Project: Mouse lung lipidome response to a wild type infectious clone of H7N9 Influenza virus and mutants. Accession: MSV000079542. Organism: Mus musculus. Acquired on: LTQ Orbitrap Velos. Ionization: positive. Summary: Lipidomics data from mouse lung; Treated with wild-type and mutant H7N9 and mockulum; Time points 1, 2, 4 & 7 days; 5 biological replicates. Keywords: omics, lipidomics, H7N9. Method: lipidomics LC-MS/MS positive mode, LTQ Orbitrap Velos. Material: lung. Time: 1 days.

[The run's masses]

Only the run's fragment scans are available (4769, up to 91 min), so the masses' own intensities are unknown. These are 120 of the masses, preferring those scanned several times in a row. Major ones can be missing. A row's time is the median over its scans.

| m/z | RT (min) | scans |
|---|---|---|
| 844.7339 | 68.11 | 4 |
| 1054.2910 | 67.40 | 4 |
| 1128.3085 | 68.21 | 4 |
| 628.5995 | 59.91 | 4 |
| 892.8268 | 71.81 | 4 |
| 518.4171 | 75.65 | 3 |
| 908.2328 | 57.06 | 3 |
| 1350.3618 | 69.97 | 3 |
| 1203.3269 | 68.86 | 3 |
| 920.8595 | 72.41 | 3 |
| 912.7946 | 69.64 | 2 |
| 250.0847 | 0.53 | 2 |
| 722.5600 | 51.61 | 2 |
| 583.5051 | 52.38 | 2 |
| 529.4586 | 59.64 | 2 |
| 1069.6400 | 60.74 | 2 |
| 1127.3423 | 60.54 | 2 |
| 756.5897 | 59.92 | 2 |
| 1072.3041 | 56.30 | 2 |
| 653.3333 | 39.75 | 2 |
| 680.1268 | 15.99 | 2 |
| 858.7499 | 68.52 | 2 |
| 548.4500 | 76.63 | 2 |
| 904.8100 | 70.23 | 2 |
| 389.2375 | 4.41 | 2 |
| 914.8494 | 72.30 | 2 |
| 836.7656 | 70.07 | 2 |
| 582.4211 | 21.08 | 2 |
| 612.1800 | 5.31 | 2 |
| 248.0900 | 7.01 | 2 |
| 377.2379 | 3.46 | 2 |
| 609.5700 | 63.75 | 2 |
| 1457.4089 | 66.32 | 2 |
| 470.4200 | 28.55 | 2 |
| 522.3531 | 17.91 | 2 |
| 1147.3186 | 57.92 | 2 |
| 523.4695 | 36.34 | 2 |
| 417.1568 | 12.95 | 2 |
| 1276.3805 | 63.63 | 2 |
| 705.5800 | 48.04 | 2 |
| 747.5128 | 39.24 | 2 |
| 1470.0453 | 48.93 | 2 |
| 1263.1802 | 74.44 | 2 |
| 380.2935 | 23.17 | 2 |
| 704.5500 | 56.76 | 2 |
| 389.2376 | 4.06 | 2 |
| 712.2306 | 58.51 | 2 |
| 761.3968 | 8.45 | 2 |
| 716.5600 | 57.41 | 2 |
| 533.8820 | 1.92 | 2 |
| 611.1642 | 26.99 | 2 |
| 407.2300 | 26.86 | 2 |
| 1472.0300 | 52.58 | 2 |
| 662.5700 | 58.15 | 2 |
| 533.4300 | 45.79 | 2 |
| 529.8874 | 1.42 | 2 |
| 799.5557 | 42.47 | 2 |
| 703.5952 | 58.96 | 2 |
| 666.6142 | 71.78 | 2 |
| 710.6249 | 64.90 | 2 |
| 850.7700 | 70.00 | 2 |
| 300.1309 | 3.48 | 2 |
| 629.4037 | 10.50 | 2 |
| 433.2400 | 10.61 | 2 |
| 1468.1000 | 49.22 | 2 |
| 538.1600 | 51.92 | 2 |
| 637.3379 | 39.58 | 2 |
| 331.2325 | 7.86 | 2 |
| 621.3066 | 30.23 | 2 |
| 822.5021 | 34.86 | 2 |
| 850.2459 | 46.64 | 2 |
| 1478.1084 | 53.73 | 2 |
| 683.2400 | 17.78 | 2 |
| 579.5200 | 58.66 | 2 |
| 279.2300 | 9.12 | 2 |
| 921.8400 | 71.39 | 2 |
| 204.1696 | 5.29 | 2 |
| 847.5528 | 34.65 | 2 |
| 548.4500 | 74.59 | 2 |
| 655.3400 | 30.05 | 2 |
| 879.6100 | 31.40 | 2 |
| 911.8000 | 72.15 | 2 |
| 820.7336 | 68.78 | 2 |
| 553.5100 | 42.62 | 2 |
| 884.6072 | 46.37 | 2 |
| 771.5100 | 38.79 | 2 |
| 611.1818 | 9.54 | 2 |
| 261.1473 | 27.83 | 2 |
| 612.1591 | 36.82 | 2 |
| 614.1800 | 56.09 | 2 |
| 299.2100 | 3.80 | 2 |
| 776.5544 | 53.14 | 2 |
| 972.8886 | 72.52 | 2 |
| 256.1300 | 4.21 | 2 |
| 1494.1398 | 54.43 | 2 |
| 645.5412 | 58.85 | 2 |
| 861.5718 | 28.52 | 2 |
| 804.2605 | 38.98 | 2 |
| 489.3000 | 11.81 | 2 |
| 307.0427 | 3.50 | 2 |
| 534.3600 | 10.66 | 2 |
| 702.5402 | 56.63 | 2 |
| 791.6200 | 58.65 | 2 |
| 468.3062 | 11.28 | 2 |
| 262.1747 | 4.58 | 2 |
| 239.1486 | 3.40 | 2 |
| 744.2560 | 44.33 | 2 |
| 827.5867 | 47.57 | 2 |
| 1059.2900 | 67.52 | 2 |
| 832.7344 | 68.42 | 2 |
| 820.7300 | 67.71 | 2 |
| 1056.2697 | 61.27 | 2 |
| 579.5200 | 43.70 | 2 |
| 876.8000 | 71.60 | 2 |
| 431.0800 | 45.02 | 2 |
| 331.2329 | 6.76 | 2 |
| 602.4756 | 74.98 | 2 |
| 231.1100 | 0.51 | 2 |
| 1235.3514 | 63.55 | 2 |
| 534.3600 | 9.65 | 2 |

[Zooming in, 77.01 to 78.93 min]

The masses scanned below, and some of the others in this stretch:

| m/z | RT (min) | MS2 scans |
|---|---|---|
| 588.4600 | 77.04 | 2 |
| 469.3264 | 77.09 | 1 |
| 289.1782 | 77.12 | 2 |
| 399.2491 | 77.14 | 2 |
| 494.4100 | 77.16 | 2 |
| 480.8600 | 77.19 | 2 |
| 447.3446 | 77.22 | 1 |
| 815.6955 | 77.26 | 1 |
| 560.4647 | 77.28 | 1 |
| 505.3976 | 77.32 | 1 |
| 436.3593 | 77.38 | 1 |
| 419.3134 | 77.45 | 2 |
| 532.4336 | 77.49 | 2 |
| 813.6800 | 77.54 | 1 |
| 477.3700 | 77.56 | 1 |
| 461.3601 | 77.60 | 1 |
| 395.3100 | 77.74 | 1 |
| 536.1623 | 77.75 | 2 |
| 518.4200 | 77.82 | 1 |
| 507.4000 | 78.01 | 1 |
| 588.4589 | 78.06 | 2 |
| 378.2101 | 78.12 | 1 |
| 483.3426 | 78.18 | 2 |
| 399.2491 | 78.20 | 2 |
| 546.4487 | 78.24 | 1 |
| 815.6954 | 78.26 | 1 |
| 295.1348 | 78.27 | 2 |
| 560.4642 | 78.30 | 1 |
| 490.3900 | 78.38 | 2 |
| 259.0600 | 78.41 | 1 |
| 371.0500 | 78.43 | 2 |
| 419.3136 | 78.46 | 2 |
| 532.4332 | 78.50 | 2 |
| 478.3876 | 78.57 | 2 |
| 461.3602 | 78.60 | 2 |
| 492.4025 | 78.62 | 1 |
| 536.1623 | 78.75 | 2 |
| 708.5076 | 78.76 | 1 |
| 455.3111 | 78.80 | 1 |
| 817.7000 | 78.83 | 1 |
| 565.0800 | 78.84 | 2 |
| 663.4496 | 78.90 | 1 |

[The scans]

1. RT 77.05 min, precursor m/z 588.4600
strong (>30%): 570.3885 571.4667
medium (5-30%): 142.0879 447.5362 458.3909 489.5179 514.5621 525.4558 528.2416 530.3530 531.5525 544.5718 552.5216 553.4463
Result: Best ion formula, uncertain: C36H62NO5+. Some main peaks are unassigned, so the spectrum may be mixed.

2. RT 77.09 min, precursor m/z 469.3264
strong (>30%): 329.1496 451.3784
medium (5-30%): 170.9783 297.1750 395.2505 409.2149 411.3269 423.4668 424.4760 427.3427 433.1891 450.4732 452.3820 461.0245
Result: Best ion formula, uncertain: C28H46NaO4+. Another ion of the same compound would help confirm this.

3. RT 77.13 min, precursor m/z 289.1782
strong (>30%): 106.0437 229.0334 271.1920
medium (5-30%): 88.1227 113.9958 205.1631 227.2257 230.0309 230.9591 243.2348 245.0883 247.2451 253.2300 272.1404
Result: Best ion formula, uncertain: C18H25O3+. This scan alone may not settle the call. Some main peaks are unassigned, so the spectrum may be mixed.

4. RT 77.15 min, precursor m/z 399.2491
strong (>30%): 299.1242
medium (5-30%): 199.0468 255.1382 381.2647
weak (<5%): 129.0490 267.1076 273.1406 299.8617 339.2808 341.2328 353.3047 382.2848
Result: [M+H]+ of C18H39O7P, probably Tri(butoxyethyl)phosphate, CCCCOCCOP(=O)(OCCOCCCC)OCCOCCCC. Confidence 0.85. Class: Organic phosphoric acids and derivatives. This scan alone may not settle the call.
Candidates for C18H39O7P [M+H]+, with the chance of each:
  Tri(butoxyethyl)phosphate, CCCCOCCOP(=O)(OCCOCCCC)OCCOCCCC: 85%
  none of these: 15%

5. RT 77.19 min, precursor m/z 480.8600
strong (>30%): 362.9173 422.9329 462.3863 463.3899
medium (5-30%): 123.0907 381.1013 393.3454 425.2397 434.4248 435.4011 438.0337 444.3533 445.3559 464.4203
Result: Likely inorganic or metal-containing ion. This scan alone may not settle the call. Confidence 0.78.

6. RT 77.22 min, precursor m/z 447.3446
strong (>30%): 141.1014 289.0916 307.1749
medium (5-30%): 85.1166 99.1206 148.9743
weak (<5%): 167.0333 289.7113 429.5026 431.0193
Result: Best ion formula, uncertain: C28H47O4+. This scan alone may not settle the call. Some main peaks are unassigned, so the spectrum may be mixed.

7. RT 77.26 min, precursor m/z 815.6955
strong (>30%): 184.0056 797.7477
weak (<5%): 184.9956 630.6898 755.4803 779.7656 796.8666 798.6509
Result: Best ion formula, uncertain: C47H96N2O6P+. This scan alone may not settle the call.

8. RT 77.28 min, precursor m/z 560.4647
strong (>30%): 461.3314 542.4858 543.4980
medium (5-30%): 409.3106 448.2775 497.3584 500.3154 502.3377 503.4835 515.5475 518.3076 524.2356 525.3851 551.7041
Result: Best ion formula, uncertain: C35H62NO4+. This scan alone may not settle the call. Some main peaks are unassigned, so the spectrum may be mixed.

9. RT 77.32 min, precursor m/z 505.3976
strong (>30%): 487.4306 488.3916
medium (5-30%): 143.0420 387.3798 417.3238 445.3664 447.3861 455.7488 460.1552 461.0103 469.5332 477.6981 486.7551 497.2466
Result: Best ion formula, uncertain: C30H53N2O4+. This scan alone may not settle the call. Some main peaks are unassigned, so the spectrum may be mixed.

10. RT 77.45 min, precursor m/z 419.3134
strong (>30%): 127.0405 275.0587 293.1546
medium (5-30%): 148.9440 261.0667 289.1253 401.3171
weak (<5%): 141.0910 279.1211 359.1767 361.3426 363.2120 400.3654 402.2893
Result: The ion is C26H43O4+. This scan alone may not settle the call. Some main peaks are unassigned, so the spectrum may be mixed.

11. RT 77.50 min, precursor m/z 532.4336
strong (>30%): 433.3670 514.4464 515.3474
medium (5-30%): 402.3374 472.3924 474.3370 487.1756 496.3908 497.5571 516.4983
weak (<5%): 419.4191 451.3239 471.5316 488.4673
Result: Best ion formula, uncertain: C33H58NO4+. This scan alone may not settle the call. Some main peaks are unassigned, so the spectrum may be mixed.

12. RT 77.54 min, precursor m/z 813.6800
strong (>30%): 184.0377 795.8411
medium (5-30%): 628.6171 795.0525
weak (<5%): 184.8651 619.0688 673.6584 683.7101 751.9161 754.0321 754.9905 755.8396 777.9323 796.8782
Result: Best ion formula, uncertain: C47H94N2O6P+. This scan alone may not settle the call. Confidence 0.72.

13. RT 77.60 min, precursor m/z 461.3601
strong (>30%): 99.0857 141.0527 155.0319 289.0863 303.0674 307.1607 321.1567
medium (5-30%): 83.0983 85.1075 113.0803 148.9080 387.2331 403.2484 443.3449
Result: The ion is C29H49O4+. This scan alone may not settle the call. Some main peaks are unassigned, so the spectrum may be mixed.

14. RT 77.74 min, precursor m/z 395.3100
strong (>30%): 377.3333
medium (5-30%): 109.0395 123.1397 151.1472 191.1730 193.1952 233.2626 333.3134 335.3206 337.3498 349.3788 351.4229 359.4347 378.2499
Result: Fragments with one fitting formula: 151.1472 C11H19+, 109.0395 C5H5N2O+.

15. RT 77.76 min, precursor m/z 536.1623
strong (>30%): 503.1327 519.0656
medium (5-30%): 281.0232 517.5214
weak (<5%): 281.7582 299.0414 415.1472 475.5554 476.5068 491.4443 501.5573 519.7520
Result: Likely siloxane background ion. This scan alone may not settle the call. Confidence 0.93.

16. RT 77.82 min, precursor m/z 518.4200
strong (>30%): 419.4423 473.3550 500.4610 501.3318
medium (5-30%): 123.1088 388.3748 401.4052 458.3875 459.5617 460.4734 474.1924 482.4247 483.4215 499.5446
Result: Best ion formula, uncertain: C32H56NO4+. This scan alone may not settle the call. Some main peaks are unassigned, so the spectrum may be mixed.

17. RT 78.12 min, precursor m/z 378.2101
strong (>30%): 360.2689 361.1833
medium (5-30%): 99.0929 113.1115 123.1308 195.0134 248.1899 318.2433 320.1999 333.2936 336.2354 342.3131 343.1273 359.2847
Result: Mass differences fit NH3 to 361.1833.

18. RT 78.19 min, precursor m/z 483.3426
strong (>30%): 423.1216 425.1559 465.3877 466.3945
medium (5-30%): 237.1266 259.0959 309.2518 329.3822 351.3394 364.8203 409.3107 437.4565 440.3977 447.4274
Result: The ion is C29H48NaO4+. Another ion of the same compound would help confirm this.

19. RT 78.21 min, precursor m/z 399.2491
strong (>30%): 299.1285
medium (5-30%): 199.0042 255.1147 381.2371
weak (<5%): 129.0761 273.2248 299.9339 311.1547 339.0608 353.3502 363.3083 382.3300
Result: The ion is C18H40O7P+. This scan alone may not settle the call. Some main peaks are unassigned, so the spectrum may be mixed.

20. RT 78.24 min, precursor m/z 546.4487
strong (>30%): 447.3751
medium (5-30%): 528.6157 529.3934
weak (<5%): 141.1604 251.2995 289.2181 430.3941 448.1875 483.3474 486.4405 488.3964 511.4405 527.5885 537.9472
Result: Best ion formula, uncertain: C34H60NO4+. This scan alone may not settle the call.

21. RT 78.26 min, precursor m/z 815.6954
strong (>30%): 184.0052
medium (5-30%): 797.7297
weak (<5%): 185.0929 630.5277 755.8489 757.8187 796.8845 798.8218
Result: Best ion formula, uncertain: C47H96N2O6P+. Some main peaks are unassigned, so the spectrum may be mixed.

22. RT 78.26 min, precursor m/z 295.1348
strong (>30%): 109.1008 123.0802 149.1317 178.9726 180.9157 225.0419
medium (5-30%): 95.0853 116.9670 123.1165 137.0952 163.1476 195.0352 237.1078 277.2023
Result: Fragments with one fitting formula: 149.1317 C11H17+, 123.1165 C9H15+, 123.0802 C8H11O+, 109.1008 C8H13+, 95.0853 C7H11+.

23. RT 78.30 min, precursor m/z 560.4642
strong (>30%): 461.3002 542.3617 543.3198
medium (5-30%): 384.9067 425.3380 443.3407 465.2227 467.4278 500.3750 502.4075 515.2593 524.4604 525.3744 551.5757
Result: Best ion formula, uncertain: C35H62NO4+. This scan alone may not settle the call. Some main peaks are unassigned, so the spectrum may be mixed.

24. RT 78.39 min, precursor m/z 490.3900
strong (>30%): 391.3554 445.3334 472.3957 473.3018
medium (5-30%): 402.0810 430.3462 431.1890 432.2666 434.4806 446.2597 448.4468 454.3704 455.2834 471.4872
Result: Mass differences fit 2 H2O to 454.3704, C2H7N to 445.3334.

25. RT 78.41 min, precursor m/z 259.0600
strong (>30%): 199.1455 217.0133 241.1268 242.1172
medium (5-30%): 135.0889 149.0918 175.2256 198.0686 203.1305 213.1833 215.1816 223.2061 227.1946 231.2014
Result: Mass differences fit C3H6 to 217.0133. Fragments with one fitting formula: 149.0918 C5H13N2O3+.

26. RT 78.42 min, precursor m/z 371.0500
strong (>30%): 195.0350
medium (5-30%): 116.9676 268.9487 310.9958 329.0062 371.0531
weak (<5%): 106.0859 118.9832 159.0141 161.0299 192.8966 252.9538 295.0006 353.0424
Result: Candidate ion formulas, none certain: C15H16FN2O4S2+ 0.36.

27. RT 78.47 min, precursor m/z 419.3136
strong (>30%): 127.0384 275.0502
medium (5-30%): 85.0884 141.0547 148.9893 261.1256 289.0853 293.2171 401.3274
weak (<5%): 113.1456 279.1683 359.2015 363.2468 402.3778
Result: Best ion formula, uncertain: C26H43O4+. Some main peaks are unassigned, so the spectrum may be mixed.

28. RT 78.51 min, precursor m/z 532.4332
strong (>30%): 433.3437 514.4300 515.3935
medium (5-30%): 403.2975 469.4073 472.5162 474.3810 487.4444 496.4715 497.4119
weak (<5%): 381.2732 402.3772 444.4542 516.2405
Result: Best ion formula, uncertain: C33H58NO4+.

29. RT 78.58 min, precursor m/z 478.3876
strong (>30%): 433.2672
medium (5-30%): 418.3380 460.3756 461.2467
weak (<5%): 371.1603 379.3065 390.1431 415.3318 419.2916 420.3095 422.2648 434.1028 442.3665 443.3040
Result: Best ion formula, uncertain: C29H52NO4+. Another ion of the same compound would help confirm this. Some main peaks are unassigned, so the spectrum may be mixed.

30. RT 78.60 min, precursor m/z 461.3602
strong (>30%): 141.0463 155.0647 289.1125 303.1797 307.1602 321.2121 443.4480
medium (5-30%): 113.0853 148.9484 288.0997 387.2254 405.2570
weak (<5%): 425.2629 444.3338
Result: The ion is C29H49O4+. This scan alone may not settle the call. Some main peaks are unassigned, so the spectrum may be mixed.

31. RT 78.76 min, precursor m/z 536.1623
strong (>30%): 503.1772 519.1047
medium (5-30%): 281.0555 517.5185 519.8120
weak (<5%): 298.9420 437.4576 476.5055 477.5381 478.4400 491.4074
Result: Likely siloxane background ion. This scan alone may not settle the call. Confidence 0.93.

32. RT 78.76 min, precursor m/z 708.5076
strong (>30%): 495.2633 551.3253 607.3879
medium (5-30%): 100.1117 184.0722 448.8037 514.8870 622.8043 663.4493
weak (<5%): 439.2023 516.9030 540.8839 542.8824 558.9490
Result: Candidate ion formulas, none certain: C44H71NO4P+ 0.11. Mass differences fit C2H7N to 663.4493. Fragments with one fitting formula: 100.1117 C6H14N+.

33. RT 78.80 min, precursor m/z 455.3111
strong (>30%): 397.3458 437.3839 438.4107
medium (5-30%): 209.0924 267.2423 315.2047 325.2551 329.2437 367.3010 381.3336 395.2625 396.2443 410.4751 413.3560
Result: Best ion formula, uncertain: C27H44NaO4+. This scan alone may not settle the call. Some main peaks are unassigned, so the spectrum may be mixed.

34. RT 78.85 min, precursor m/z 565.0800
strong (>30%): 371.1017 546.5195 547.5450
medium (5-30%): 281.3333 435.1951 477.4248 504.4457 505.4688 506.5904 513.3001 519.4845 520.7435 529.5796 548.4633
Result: Tentatively dTDP-D-glucose, Cc1cn(C2CC(O)C(COP(=O)(O)OP(=O)(O)OC3OC(CO)C(O)C(O)C3O)O2)c(=O)[nH]c1=O or a related isomer (C16H26N2O16P2, [M+H]+).

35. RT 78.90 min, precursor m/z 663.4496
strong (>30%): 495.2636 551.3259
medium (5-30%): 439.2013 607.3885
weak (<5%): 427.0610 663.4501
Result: [M+H]+ of C42H63O4P, probably Tris(2,4-di-tert-butylphenyl)phosphate, CC(C)(C)c1ccc(OP(=O)(Oc2ccc(C(C)(C)C)cc2C(C)(C)C)Oc2ccc(C(C)(C)C)cc2C(C)(C)C)c(C(C)(C)C)c1. Confidence 0.80. Class: Organic phosphoric acids and derivatives.
Candidates for C42H63O4P [M+H]+, with the chance of each:
  Tris(2,4-di-tert-butylphenyl)phosphate, CC(C)(C)c1ccc(OP(=O)(Oc2ccc(C(C)(C)C)cc2C(C)(C)C)Oc2ccc(C(C)(C)C)cc2C(C)(C)C)c(C(C)(C)C)c1: 80%
  tris(3,5-ditert-butylphenyl) phosphate, CC(C)(C)c1cc(OP(=O)(Oc2cc(C(C)(C)C)cc(C(C)(C)C)c2)Oc2cc(C(C)(C)C)cc(C(C)(C)C)c2)cc(C(C)(C)C)c1: 4%
  none of these: 16%

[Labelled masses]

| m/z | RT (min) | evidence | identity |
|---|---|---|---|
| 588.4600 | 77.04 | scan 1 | tentatively C36H62NO5+ (the spectrum may be mixed) |
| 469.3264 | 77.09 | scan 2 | tentatively C28H46NaO4+ |
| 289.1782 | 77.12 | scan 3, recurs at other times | tentatively C18H25O3+ (the spectrum may be mixed) (perhaps background, or a peak's tail) |
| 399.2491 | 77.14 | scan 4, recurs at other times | likely Tri(butoxyethyl)phosphate, C18H39O7P [M+H]+, usually a lab contaminant (perhaps background, or a peak's tail) |
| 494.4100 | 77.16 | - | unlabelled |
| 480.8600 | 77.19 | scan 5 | probably an inorganic or metal-containing ion |
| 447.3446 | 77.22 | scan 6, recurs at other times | tentatively C28H47O4+ (the spectrum may be mixed) (perhaps background, or a peak's tail) |
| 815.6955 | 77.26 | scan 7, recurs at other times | tentatively C47H96N2O6P+ (perhaps background, or a peak's tail) |
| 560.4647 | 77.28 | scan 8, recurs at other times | tentatively C35H62NO4+ (the spectrum may be mixed) (perhaps background, or a peak's tail) |
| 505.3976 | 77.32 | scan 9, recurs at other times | tentatively C30H53N2O4+ (the spectrum may be mixed) (perhaps background, or a peak's tail) |
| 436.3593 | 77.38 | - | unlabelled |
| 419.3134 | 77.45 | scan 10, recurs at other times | probably C26H43O4+ (the spectrum may be mixed) (perhaps background, or a peak's tail) |
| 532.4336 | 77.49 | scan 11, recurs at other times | tentatively C33H58NO4+ (the spectrum may be mixed) (perhaps background, or a peak's tail) |
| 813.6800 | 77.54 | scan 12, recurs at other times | tentatively C47H94N2O6P+ (perhaps background, or a peak's tail) |
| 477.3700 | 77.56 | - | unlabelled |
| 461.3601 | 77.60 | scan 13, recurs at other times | probably C29H49O4+ (the spectrum may be mixed) (perhaps background, or a peak's tail) |
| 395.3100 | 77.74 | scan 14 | unlabelled |
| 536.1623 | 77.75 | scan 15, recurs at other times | probably a siloxane background ion (perhaps background, or a peak's tail) |
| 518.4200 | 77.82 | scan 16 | tentatively C32H56NO4+ (the spectrum may be mixed) |
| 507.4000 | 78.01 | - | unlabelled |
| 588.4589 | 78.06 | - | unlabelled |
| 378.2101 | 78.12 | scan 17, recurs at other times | unlabelled (perhaps background, or a peak's tail) |
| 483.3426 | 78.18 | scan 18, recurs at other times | probably C29H48NaO4+ (perhaps background, or a peak's tail) |
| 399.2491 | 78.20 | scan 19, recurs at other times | probably C18H40O7P+ (the spectrum may be mixed) (perhaps background, or a peak's tail) |
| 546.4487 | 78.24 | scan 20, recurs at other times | tentatively C34H60NO4+ (perhaps background, or a peak's tail) |
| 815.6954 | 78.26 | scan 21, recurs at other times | tentatively C47H96N2O6P+ (the spectrum may be mixed) (perhaps background, or a peak's tail) |
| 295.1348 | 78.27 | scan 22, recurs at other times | unlabelled (perhaps background, or a peak's tail) |
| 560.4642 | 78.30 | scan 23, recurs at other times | tentatively C35H62NO4+ (the spectrum may be mixed) (perhaps background, or a peak's tail) |
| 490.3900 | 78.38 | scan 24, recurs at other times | unlabelled (perhaps background, or a peak's tail) |
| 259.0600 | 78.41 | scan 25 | unlabelled |
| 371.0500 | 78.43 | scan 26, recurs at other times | unlabelled (perhaps background, or a peak's tail) |
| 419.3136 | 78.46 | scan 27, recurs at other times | tentatively C26H43O4+ (the spectrum may be mixed) (perhaps background, or a peak's tail) |
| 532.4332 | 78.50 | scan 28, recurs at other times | tentatively C33H58NO4+ (perhaps background, or a peak's tail) |
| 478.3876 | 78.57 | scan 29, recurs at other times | tentatively C29H52NO4+ (the spectrum may be mixed) (perhaps background, or a peak's tail) |
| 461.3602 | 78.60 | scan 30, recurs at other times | probably C29H49O4+ (the spectrum may be mixed) (perhaps background, or a peak's tail) |
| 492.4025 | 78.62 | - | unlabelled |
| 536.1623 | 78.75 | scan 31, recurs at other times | probably a siloxane background ion (perhaps background, or a peak's tail) |
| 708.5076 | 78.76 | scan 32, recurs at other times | unlabelled (perhaps background, or a peak's tail) |
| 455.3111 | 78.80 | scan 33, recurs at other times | tentatively C27H44NaO4+ (the spectrum may be mixed) (perhaps background, or a peak's tail) |
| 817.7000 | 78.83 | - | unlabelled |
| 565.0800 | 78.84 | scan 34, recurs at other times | tentatively dTDP-D-glucose or an isomer, C16H26N2O16P2 [M+H]+ (perhaps background, or a peak's tail) |
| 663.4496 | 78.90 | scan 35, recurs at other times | likely Tris(2,4-di-tert-butylphenyl)phosphate, C42H63O4P [M+H]+, usually a lab contaminant (perhaps background, or a peak's tail) |